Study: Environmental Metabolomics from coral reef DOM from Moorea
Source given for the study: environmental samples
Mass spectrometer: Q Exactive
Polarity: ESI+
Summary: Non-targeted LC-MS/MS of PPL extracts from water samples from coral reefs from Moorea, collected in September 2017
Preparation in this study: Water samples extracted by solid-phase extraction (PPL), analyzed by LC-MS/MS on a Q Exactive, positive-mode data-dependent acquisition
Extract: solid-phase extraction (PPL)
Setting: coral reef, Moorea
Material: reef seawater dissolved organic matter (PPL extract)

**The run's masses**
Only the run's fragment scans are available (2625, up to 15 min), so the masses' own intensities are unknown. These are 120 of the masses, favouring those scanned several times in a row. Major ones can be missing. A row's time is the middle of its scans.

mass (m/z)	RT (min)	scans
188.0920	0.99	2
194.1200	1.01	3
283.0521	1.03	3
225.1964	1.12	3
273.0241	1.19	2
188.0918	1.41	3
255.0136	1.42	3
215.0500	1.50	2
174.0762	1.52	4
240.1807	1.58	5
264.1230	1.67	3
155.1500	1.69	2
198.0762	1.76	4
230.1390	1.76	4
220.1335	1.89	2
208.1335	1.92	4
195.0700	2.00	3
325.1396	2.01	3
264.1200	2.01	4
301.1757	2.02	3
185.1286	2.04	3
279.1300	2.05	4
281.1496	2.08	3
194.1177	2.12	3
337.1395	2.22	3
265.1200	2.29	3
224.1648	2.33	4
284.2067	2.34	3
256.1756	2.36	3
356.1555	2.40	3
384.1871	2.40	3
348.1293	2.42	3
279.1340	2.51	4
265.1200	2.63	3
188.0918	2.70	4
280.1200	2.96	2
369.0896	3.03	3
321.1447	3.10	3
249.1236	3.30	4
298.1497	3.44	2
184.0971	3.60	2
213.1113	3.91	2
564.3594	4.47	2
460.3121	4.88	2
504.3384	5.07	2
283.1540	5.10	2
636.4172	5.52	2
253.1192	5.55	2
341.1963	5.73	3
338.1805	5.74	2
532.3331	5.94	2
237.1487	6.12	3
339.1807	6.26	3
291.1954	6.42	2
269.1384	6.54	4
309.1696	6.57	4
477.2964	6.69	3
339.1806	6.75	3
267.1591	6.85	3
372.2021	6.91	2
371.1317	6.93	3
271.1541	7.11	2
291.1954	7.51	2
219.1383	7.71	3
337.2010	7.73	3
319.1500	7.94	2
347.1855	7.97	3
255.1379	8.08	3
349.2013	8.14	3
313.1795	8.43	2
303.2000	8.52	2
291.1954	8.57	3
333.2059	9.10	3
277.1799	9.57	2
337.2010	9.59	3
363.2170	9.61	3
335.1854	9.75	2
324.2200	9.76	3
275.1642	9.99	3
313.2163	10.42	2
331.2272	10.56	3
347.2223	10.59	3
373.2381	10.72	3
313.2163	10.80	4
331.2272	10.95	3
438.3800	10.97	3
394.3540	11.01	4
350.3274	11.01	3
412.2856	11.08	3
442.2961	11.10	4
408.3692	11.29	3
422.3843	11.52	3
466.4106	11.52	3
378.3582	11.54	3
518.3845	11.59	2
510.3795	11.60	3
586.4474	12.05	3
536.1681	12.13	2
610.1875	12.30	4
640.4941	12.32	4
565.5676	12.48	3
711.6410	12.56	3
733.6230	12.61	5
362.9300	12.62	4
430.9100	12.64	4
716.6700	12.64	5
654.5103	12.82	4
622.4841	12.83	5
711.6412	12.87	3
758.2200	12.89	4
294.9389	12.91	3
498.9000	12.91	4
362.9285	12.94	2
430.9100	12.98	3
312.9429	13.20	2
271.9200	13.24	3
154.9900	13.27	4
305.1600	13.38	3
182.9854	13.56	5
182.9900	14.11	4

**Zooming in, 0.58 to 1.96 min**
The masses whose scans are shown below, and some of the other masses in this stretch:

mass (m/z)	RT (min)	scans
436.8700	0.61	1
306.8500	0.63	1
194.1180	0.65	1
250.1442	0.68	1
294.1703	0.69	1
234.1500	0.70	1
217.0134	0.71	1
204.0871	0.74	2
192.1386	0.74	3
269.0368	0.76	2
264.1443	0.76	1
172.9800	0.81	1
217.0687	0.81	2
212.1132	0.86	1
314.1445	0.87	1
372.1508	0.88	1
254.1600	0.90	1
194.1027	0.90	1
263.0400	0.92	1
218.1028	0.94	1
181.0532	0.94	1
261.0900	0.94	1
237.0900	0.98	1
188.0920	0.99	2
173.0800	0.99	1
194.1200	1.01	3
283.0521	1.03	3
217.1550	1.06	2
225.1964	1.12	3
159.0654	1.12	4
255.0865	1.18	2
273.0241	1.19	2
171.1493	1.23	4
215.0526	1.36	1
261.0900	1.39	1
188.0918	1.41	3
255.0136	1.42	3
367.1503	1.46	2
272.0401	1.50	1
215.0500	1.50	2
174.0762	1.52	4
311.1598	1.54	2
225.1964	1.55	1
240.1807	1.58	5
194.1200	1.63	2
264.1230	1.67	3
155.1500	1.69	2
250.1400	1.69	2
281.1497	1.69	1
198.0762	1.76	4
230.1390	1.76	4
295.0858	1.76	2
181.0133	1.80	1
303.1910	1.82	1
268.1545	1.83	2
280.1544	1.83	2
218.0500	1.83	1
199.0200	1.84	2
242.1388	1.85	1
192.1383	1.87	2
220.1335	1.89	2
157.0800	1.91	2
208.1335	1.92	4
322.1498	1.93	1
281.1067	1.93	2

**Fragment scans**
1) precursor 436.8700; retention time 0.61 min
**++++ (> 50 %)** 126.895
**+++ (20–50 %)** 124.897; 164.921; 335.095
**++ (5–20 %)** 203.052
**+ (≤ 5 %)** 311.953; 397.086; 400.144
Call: Likely inorganic or metal-containing ion. Estimated probability 0.80.

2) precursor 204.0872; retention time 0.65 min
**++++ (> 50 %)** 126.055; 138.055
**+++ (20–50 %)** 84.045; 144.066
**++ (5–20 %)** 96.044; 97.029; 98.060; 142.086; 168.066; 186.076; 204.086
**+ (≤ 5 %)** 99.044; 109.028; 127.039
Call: Ion formula C8H14NO5+; adduct and structure open. Estimated probability 1.00.
Peak formulas, by exact mass:
- 84.045 = C4H6NO+
- 96.044 = C5H6NO+
- 97.029 = C5H5O2+
- 98.060 = C5H8NO+
- 126.055 = C6H8NO2+ (C2H6O3 lost)
- 138.055 = C7H8NO2+
- 142.086 = C7H12NO2+ (CH2O3 lost)
- 144.066 = C6H10NO3+ (C2H4O2 lost)
- 168.066 = C8H10NO3+ (2 H2O lost)
- 186.076 = C8H12NO4+ (H2O lost)
- 204.086 = C8H14NO5+ (precursor)

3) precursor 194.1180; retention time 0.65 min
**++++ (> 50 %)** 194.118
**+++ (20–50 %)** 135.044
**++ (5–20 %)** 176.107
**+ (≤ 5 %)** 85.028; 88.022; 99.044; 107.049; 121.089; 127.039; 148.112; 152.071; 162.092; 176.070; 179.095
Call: Ion formula C11H16NO2+; adduct and structure open. Estimated probability 1.00.
Peak formulas, by exact mass:
- 107.049 = C7H7O+ (C4H9NO lost)
- 135.044 = C8H7O2+ (C3H9N lost)
- 148.112 = C10H14N+ (CH2O2 lost)
- 176.107 = C11H14NO+ (H2O lost)
- 194.118 = C11H16NO2+ (precursor)

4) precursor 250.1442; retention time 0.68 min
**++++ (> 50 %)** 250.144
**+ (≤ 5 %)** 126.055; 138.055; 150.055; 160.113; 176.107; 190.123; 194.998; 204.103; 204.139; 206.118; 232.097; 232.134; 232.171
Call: Ion formula C14H20NO3+; adduct and structure open. Estimated probability 0.91.
Peak formulas, by exact mass:
- 126.055 = C6H8NO2+
- 138.055 = C7H8NO2+
- 150.055 = C8H8NO2+
- 160.113 = C11H14N+ (C3H6O3 lost)
- 176.107 = C11H14NO+ (C3H6O2 lost)
- 190.123 = C12H16NO+ (C2H4O2 lost)
- 204.103 = C12H14NO2+ (C2H6O lost)
- 204.139 = C13H18NO+ (CH2O2 lost)
- 206.118 = C12H16NO2+ (C2H4O lost)
- 232.134 = C14H18NO2+ (H2O lost)
- 250.144 = C14H20NO3+ (precursor)

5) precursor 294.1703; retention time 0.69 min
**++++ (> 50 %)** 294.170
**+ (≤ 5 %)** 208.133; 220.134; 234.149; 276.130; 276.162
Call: Ion formula C16H24NO4+; adduct and structure open. Estimated probability 0.95.
Peak formulas, by exact mass:
- 208.133 = C12H18NO2+ (C4H6O2 lost)
- 220.134 = C13H18NO2+ (C3H6O2 lost)
- 234.149 = C14H20NO2+ (C2H4O2 lost)
- 294.170 = C16H24NO4+ (precursor)

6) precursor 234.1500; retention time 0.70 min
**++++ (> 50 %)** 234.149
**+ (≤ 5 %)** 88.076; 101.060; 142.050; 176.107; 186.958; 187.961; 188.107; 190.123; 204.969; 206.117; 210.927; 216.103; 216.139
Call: Ion formula C14H20NO2+; adduct and structure open. May be an in-source fragment.

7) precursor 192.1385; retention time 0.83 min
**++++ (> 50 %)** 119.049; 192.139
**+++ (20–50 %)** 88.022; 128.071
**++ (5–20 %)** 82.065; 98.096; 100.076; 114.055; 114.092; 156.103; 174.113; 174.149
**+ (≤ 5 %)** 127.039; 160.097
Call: Ion formula C12H18NO+; adduct and structure open. Estimated probability 0.99.
Peak formulas, by exact mass:
- 82.065 = C5H8N+
- 98.096 = C6H12N+ (C6H6O lost)
- 100.076 = C5H10NO+ (C7H8 lost)
- 114.092 = C6H12NO+ (C6H6 lost)
- 119.049 = C8H7O+ (C4H11N lost)
- 192.139 = C12H18NO+ (precursor)

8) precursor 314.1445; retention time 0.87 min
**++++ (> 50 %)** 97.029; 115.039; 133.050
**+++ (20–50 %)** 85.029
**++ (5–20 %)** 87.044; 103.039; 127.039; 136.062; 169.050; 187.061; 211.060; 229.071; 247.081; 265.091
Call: Likely formula C11H20O9 ([M+NH4]+, ion C11H24NO9+). Estimated probability 0.98.
Peak formulas, by exact mass:
- 85.029 = C4H5O2+
- 87.044 = C4H7O2+
- 97.029 = C5H5O2+
- 103.039 = C4H7O3+
- 115.039 = C5H7O3+
- 127.039 = C6H7O3+
- 133.050 = C5H9O4+
- 169.050 = C8H9O4+
- 187.061 = C8H11O5+
- 211.060 = C10H11O5+
- 229.071 = C10H13O6+
- 247.081 = C10H15O7+
- 265.091 = C10H17O8+

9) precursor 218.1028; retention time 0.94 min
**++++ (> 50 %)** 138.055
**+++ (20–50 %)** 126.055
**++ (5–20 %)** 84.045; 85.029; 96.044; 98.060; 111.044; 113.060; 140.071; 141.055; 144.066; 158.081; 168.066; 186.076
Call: Ion formula C9H16NO5+; adduct and structure open. Estimated probability 1.00.
Peak formulas, by exact mass:
- 84.045 = C4H6NO+
- 85.029 = C4H5O2+
- 96.044 = C5H6NO+
- 98.060 = C5H8NO+
- 111.044 = C6H7O2+
- 113.060 = C6H9O2+
- 126.055 = C6H8NO2+ (C3H8O3 lost)
- 138.055 = C7H8NO2+
- 140.071 = C7H10NO2+ (C2H6O3 lost)
- 141.055 = C7H9O3+ (C2H7NO2 lost)
- 144.066 = C6H10NO3+ (C3H6O2 lost)
- 158.081 = C7H12NO3+ (C2H4O2 lost)
- 168.066 = C8H10NO3+
- 186.076 = C8H12NO4+ (CH4O lost)

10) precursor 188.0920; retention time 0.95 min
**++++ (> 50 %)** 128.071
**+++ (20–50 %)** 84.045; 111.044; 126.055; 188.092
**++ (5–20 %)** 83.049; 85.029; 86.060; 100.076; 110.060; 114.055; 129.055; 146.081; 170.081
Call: Ion formula C8H14NO4+; adduct and structure open. Estimated probability 1.00.
Peak formulas, by exact mass:
- 83.049 = C5H7O+
- 84.045 = C4H6NO+
- 85.029 = C4H5O2+
- 86.060 = C4H8NO+
- 100.076 = C5H10NO+ (C3H4O3 lost)
- 110.060 = C6H8NO+ (C2H6O3 lost)
- 111.044 = C6H7O2+ (C2H7NO2 lost)
- 114.055 = C5H8NO2+ (C3H6O2 lost)
- 126.055 = C6H8NO2+ (C2H6O2 lost)
- 128.071 = C6H10NO2+ (C2H4O2 lost)
- 129.055 = C6H9O3+ (C2H5NO lost)
- 146.081 = C6H12NO3+ (C2H2O lost)
- 170.081 = C8H12NO3+ (H2O lost)
- 188.092 = C8H14NO4+ (precursor)

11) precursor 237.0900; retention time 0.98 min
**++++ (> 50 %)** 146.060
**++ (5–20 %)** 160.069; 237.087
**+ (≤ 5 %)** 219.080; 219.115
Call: Formula candidates: C11H14ClN4+ 0.18.

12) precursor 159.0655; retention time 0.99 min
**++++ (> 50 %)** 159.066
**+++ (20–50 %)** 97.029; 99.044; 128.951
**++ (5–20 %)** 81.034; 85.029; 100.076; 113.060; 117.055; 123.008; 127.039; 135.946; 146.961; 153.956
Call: Ion formula C7H11O4+; adduct and structure open. May be an in-source fragment. Estimated probability 0.97.
Peak formulas, by exact mass:
- 81.034 = C5H5O+ (C2H6O3 lost)
- 85.029 = C4H5O2+ (C3H6O2 lost)
- 97.029 = C5H5O2+ (C2H6O2 lost)
- 99.044 = C5H7O2+ (C2H4O2 lost)
- 113.060 = C6H9O2+ (CH2O2 lost)
- 117.055 = C5H9O3+ (C2H2O lost)
- 127.039 = C6H7O3+ (CH4O lost)
- 159.066 = C7H11O4+ (precursor)

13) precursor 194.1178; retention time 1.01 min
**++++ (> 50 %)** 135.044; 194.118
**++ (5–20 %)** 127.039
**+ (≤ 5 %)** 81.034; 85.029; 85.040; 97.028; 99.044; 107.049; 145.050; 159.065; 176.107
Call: Ion formula C11H16NO2+; adduct and structure open. Estimated probability 1.00.
Peak formulas, by exact mass:
- 85.029 = C4H5O2+
- 107.049 = C7H7O+ (C4H9NO lost)
- 135.044 = C8H7O2+ (C3H9N lost)
- 194.118 = C11H16NO2+ (precursor)

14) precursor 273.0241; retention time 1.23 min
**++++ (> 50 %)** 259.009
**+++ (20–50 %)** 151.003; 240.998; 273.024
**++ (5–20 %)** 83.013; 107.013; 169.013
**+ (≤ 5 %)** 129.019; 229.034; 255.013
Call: Tentative composition C10H9O9+. This ion alone may not settle the call. Estimated probability 0.70.
Peak formulas, by exact mass:
- 83.013 = C4H3O2+
- 169.013 = C7H5O5+
- 240.998 = C9H5O8+ (CH4O lost)
- 255.013 = C10H7O8+ (H2O lost)
- 259.009 = C9H7O9+ (CH2 lost)
- 273.024 = C10H9O9+ (precursor)

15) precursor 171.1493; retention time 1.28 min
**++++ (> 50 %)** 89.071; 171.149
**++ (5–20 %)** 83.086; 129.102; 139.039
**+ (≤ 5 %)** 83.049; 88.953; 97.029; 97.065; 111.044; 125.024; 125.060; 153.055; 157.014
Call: Likely formula C9H18N2O ([M+H]+, ion C9H19N2O+). Estimated probability 0.93.
Peak formulas, by exact mass:
- 83.086 = C6H11+ (C3H8N2O lost)
- 89.071 = C3H9N2O+ (C6H10 lost)
- 129.102 = C6H13N2O+ (C3H6 lost)
- 171.149 = C9H19N2O+ (precursor)

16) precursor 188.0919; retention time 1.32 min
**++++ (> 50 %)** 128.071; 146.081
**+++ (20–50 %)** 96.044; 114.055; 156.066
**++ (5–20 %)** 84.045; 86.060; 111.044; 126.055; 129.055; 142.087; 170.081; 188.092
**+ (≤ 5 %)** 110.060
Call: Ion formula C8H14NO4+; adduct and structure open. Estimated probability 1.00.
Peak formulas, by exact mass:
- 84.045 = C4H6NO+
- 86.060 = C4H8NO+
- 96.044 = C5H6NO+ (C3H8O3 lost)
- 110.060 = C6H8NO+ (C2H6O3 lost)
- 111.044 = C6H7O2+ (C2H7NO2 lost)
- 114.055 = C5H8NO2+ (C3H6O2 lost)
- 126.055 = C6H8NO2+ (C2H6O2 lost)
- 128.071 = C6H10NO2+ (C2H4O2 lost)
- 129.055 = C6H9O3+ (C2H5NO lost)
- 142.087 = C7H12NO2+ (CH2O2 lost)
- 146.081 = C6H12NO3+ (C2H2O lost)
- 156.066 = C7H10NO3+ (CH4O lost)
- 170.081 = C8H12NO3+ (H2O lost)
- 188.092 = C8H14NO4+ (precursor)

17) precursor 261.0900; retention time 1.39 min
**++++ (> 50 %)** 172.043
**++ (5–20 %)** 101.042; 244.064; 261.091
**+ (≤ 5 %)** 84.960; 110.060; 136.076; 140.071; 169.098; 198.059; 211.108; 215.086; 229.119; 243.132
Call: Likely formula C10H16N2O4S ([M+H]+, ion C10H17N2O4S+). Estimated probability 0.90.
Peak formulas, by exact mass:
- 101.042 = C5H9S+
- 140.071 = C7H10NO2+
- 172.043 = C7H10NO2S+ (C3H7NO2 lost)
- 215.086 = C9H15N2O2S+ (CH2O2 lost)
- 244.064 = C10H14NO4S+ (NH3 lost)
- 261.091 = C10H17N2O4S+ (precursor)

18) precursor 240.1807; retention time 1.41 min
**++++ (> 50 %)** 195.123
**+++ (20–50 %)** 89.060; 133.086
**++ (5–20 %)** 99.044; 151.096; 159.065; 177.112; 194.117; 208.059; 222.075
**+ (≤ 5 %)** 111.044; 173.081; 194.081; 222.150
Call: Likely formula C10H22O5 ([M+NH4]+, ion C10H26NO5+). Estimated probability 0.91. Class: Organooxygen compounds.
Peak formulas, by exact mass:
- 89.060 = C4H9O2+
- 99.044 = C5H7O2+
- 151.096 = C6H15O4+ (C4H11NO lost)
- 177.112 = C8H17O4+
- 195.123 = C8H19O5+ (C2H7N lost)
Chance of each structure for C10H22O5 [M+NH4]+:
- 43% 3,6,9,12-Tetraoxatetradecan-1-ol, CCOCCOCCOCCOCCO
- 57% other

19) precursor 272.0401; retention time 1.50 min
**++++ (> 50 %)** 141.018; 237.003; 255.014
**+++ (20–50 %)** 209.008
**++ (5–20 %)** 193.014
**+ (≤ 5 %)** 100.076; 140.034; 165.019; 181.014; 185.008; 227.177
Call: Ion formula C10H10NO8+; adduct and structure open. Estimated probability 1.00.
Peak formulas, by exact mass:
- 141.018 = C6H5O4+
- 185.008 = C7H5O6+ (C3H5NO2 lost)
- 193.014 = C9H5O5+ (CH5NO3 lost)
- 209.008 = C9H5O6+ (CH5NO2 lost)
- 255.014 = C10H7O8+ (NH3 lost)

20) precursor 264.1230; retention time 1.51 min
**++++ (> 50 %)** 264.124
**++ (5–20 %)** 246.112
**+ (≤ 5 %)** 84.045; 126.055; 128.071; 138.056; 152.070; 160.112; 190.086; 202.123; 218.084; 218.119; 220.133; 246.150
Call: Ion formula C14H18NO4+; adduct and structure open. Estimated probability 1.00.
Peak formulas, by exact mass:
- 84.045 = C4H6NO+
- 126.055 = C6H8NO2+
- 128.071 = C6H10NO2+
- 138.056 = C7H8NO2+
- 152.070 = C8H10NO2+
- 160.112 = C11H14N+
- 190.086 = C11H12NO2+ (C3H6O2 lost)
- 202.123 = C13H16NO+ (CH2O3 lost)
- 220.133 = C13H18NO2+ (CO2 lost)
- 246.112 = C14H16NO3+ (H2O lost)
- 264.124 = C14H18NO4+ (precursor)

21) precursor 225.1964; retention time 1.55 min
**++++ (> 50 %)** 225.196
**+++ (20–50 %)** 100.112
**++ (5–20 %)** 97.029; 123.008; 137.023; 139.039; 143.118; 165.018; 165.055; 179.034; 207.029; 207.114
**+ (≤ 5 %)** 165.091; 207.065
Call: Tentatively Dicyclohexylurea, O=C(NC1CCCCC1)NC1CCCCC1 or a related isomer (C13H24N2O, [M+H]+).

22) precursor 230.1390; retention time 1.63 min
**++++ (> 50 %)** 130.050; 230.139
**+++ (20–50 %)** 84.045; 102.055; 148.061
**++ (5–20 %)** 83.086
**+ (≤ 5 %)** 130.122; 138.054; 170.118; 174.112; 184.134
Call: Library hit: O=C(O)CCC(NC1CCCCC1)C(=O)O; C11H19NO4; [M+H]+.
Peak formulas, by exact mass:
- 83.086 = C6H11+
- 84.045 = C4H6NO+
- 102.055 = C4H8NO2+
- 130.050 = C5H8NO3+
- 148.061 = C5H10NO4+ (C6H10 lost)
- 184.134 = C10H18NO2+ (CH2O2 lost)
- 230.139 = C11H20NO4+ (precursor)

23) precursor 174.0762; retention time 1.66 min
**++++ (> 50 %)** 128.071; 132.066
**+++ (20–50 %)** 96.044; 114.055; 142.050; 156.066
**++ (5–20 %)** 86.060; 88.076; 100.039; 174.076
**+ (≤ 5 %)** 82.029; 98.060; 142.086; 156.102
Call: Likely formula C7H11NO4 ([M+H]+, ion C7H12NO4+). Estimated probability 1.00.
Peak formulas, by exact mass:
- 86.060 = C4H8NO+ (C3H4O3 lost)
- 88.076 = C4H10NO+ (C3H2O3 lost)
- 96.044 = C5H6NO+ (C2H6O3 lost)
- 98.060 = C5H8NO+ (C2H4O3 lost)
- 100.039 = C4H6NO2+ (C3H6O2 lost)
- 114.055 = C5H8NO2+ (C2H4O2 lost)
- 128.071 = C6H10NO2+ (CH2O2 lost)
- 132.066 = C5H10NO3+ (C2H2O lost)
- 142.050 = C6H8NO3+ (CH4O lost)
- 156.066 = C7H10NO3+ (H2O lost)
- 174.076 = C7H12NO4+ (precursor)

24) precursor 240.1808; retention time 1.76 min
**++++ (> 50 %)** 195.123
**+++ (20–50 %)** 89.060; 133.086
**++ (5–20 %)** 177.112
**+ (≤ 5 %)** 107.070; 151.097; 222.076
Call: Likely formula C10H22O5 ([M+NH4]+, ion C10H26NO5+). Estimated probability 0.94.
Peak formulas, by exact mass:
- 89.060 = C4H9O2+
- 107.070 = C4H11O3+
- 151.097 = C6H15O4+ (C4H11NO lost)
- 177.112 = C8H17O4+
- 195.123 = C8H19O5+ (C2H7N lost)
Chance of each structure for C10H22O5 [M+NH4]+:
- 43% 3,6,9,12-Tetraoxatetradecan-1-ol, CCOCCOCCOCCOCCO
- 57% other

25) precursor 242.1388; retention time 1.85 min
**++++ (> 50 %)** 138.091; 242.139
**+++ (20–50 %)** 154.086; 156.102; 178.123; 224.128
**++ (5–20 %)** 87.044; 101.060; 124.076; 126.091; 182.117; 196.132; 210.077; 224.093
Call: Likely formula C12H19NO4 ([M+H]+, ion C12H20NO4+). Estimated probability 0.88.
Peak formulas, by exact mass:
- 87.044 = C4H7O2+
- 101.060 = C5H9O2+
- 124.076 = C7H10NO+
- 126.091 = C7H12NO+
- 138.091 = C8H12NO+
- 154.086 = C8H12NO2+ (C4H8O2 lost)
- 156.102 = C8H14NO2+ (C4H6O2 lost)
- 178.123 = C11H16NO+ (CH2O2 + H2O lost)
- 182.117 = C10H16NO2+ (C2H4O2 lost)
- 224.128 = C12H18NO3+ (H2O lost)
- 242.139 = C12H20NO4+ (precursor)

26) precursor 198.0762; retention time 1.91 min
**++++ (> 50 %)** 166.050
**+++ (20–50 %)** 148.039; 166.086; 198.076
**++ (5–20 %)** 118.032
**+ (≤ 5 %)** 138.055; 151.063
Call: Ion formula C9H12NO4+; adduct and structure open. Estimated probability 1.00.
Peak formulas, by exact mass:
- 148.039 = C8H6NO2+
- 166.050 = C8H8NO3+ (CH4O lost)
- 198.076 = C9H12NO4+ (precursor)

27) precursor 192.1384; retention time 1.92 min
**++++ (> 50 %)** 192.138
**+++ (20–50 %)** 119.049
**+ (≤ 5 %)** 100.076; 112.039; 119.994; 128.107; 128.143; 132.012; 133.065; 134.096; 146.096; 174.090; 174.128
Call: Ion formula C12H18NO+; adduct and structure open. Estimated probability 1.00. Class: Benzene and substituted derivatives.
Peak formulas, by exact mass:
- 100.076 = C5H10NO+ (C7H8 lost)
- 119.049 = C8H7O+ (C4H11N lost)
- 133.065 = C9H9O+ (C3H9N lost)
- 146.096 = C10H12N+ (C2H6O lost)
- 174.128 = C12H16N+ (H2O lost)
- 192.138 = C12H18NO+ (precursor)

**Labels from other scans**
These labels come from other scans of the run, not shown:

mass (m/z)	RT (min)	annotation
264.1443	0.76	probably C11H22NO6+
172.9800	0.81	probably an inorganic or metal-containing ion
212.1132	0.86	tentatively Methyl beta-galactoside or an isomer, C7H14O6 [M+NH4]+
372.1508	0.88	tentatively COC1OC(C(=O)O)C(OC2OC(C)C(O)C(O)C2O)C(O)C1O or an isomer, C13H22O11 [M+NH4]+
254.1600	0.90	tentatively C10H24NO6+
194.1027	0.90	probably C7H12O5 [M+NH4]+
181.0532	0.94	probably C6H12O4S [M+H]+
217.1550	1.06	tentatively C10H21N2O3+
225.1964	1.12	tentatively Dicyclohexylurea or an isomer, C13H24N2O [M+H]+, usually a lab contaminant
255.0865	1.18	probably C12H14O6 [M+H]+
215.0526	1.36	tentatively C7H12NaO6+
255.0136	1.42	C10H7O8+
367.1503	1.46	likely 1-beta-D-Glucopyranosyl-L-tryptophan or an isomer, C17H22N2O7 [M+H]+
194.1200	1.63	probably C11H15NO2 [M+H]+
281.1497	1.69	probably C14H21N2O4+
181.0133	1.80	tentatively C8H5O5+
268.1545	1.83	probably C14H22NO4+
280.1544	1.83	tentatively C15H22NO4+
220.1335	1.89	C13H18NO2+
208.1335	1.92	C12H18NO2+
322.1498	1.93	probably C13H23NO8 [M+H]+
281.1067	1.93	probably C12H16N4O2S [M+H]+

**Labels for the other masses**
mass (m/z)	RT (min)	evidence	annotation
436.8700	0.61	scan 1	probably an inorganic or metal-containing ion
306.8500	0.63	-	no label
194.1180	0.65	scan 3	C11H16NO2+
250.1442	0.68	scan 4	C14H20NO3+
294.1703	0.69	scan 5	C16H24NO4+
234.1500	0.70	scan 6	probably C14H20NO2+
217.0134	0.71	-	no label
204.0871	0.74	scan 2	C8H14NO5+
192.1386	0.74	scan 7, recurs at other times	C12H18NO+ (perhaps background, or a peak's tail)
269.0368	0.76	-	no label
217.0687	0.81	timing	probably [M+Na]+ of the molecule that gives 212.1132 (tentatively Methyl beta-galactoside or an isomer)
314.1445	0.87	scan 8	probably C11H20O9 [M+NH4]+
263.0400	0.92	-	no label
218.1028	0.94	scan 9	C9H16NO5+
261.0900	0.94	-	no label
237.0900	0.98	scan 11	no label
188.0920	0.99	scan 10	C8H14NO4+
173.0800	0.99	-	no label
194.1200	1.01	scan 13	C11H16NO2+
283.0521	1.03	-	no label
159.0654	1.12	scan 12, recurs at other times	C7H11O4+ (perhaps background, or a peak's tail)
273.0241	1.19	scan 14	tentatively C10H9O9+
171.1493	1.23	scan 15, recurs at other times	probably C9H18N2O [M+H]+ (perhaps background, or a peak's tail)
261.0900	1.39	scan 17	probably C10H16N2O4S [M+H]+
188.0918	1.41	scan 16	C8H14NO4+
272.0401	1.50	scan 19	C10H10NO8+
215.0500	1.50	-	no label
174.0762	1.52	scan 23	probably C7H11NO4 [M+H]+
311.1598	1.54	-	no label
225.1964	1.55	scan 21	tentatively Dicyclohexylurea or an isomer, C13H24N2O [M+H]+, usually a lab contaminant
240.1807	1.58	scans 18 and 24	probably C10H22O5 [M+NH4]+
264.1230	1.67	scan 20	C14H18NO4+
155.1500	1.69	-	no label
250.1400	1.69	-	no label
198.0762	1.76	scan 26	C9H12NO4+
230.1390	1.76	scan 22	putatively O=C(O)CCC(NC1CCCCC1)C(=O)O, C11H19NO4 [M+H]+
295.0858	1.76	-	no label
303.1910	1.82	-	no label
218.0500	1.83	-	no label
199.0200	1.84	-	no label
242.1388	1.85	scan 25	probably C12H19NO4 [M+H]+
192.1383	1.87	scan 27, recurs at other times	C12H18NO+ (perhaps background, or a peak's tail)
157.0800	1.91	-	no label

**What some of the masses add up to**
- At 0.86 min, 2 masses probably come from one molecule, tentatively Methyl beta-galactoside or an isomer (C7H14O6): 212.1132 [M+NH4]+ and 217.0687 [M+Na]+.